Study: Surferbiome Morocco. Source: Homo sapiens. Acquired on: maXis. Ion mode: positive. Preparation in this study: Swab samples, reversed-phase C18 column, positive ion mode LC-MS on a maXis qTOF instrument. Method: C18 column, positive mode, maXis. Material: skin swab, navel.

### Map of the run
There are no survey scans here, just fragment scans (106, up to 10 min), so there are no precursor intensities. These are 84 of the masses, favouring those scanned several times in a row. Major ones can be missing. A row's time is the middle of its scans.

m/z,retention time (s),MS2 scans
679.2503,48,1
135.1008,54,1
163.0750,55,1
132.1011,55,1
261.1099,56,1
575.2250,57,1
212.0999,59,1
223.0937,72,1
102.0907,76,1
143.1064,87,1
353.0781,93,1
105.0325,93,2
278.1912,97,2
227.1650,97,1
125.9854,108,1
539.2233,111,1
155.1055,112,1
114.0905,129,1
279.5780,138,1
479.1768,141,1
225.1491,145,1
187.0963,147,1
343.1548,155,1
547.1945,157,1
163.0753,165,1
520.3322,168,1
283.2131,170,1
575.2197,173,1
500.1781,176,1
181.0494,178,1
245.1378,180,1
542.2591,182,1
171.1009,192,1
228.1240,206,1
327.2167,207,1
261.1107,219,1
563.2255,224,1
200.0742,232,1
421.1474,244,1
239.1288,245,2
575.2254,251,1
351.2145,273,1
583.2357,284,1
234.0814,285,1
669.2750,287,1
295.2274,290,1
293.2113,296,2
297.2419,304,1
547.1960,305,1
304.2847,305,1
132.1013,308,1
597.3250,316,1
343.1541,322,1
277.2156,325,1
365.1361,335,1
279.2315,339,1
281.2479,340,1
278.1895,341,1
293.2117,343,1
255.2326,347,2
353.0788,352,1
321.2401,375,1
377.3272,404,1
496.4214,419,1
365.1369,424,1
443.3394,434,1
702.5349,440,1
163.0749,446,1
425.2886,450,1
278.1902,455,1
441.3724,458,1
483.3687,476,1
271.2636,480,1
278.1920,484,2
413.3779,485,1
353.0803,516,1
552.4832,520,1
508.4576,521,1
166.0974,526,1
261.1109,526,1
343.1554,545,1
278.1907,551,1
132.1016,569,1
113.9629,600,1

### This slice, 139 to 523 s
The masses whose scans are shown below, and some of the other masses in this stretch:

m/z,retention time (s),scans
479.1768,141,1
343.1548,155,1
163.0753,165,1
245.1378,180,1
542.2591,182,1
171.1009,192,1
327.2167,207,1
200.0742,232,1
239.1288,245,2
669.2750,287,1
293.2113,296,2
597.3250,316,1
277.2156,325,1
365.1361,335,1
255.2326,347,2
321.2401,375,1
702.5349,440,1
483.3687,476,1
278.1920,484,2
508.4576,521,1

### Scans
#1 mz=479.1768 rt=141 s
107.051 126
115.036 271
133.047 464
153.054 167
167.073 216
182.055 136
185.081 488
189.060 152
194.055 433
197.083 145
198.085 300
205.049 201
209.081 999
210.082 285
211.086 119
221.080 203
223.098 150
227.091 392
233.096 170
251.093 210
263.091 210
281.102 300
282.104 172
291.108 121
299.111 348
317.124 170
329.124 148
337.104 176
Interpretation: [M+H]+ of C20H30O13; a weak lead is Kelampayoside A, COc1cc(OC2OC(COC3OCC(O)(CO)C3O)C(O)C(O)C2O)cc(OC)c1OC or something close to it.

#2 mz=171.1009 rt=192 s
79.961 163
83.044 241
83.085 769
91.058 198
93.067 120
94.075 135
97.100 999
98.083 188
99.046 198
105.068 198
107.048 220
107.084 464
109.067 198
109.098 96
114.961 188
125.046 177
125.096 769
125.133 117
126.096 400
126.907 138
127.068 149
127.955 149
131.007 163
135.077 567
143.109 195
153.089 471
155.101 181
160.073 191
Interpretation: Ion formula C9H15O3+; adduct and structure open. A better scan would help confirm this.

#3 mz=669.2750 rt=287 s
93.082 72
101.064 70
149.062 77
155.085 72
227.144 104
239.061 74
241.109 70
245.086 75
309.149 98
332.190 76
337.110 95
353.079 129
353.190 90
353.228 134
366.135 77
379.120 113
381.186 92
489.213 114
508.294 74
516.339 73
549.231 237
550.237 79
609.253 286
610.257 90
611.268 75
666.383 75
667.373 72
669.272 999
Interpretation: Precursor loses C2H4O2 to 609.253, C6H12O6 to 489.213.

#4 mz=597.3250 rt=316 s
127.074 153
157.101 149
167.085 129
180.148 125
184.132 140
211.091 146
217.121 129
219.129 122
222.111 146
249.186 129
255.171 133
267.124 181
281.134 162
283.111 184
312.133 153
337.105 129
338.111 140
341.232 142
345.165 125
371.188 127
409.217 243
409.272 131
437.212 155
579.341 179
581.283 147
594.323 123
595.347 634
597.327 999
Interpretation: Best ion formula, uncertain: C29H50NaO11+. Another ion of the same compound would help confirm this.

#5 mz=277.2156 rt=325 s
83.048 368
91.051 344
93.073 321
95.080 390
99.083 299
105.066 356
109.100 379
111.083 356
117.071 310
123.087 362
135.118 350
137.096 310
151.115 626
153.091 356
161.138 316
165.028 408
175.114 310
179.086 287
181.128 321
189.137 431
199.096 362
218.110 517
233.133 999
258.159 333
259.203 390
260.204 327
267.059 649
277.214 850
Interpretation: Unassigned.

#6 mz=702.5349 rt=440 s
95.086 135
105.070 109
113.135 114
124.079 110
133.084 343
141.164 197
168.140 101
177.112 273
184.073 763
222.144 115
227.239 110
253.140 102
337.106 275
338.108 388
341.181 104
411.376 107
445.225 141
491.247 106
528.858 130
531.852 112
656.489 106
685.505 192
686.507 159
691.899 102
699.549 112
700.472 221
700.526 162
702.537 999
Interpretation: Precursor loses NH3 to 685.505. Fragments with one fitting formula: 141.164 C10H21+.

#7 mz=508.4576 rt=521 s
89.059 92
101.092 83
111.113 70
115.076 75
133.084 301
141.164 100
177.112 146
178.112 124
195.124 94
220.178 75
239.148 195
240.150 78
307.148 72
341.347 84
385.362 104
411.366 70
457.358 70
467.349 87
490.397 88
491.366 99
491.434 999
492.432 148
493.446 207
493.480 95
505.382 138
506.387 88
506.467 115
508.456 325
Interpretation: Precursor loses NH3 to 491.434. Fragments with one fitting formula: 141.164 C10H21+, 89.059 C4H9O2+.

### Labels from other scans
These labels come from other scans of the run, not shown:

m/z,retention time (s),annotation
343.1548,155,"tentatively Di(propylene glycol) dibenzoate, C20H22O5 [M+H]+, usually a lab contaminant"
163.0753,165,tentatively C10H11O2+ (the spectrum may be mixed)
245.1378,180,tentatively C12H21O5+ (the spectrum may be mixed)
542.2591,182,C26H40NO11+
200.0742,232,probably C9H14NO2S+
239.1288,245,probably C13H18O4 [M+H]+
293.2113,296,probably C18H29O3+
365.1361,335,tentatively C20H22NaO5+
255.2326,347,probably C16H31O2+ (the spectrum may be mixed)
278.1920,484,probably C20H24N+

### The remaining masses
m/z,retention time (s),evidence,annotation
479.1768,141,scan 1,"tentatively Kelampayoside A or an isomer, C20H30O13 [M+H]+"
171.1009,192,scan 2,probably C9H15O3+
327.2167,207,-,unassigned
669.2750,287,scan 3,unassigned
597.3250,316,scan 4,tentatively C29H50NaO11+
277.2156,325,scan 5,unassigned
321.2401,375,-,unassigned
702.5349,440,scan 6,unassigned
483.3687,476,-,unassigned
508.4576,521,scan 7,unassigned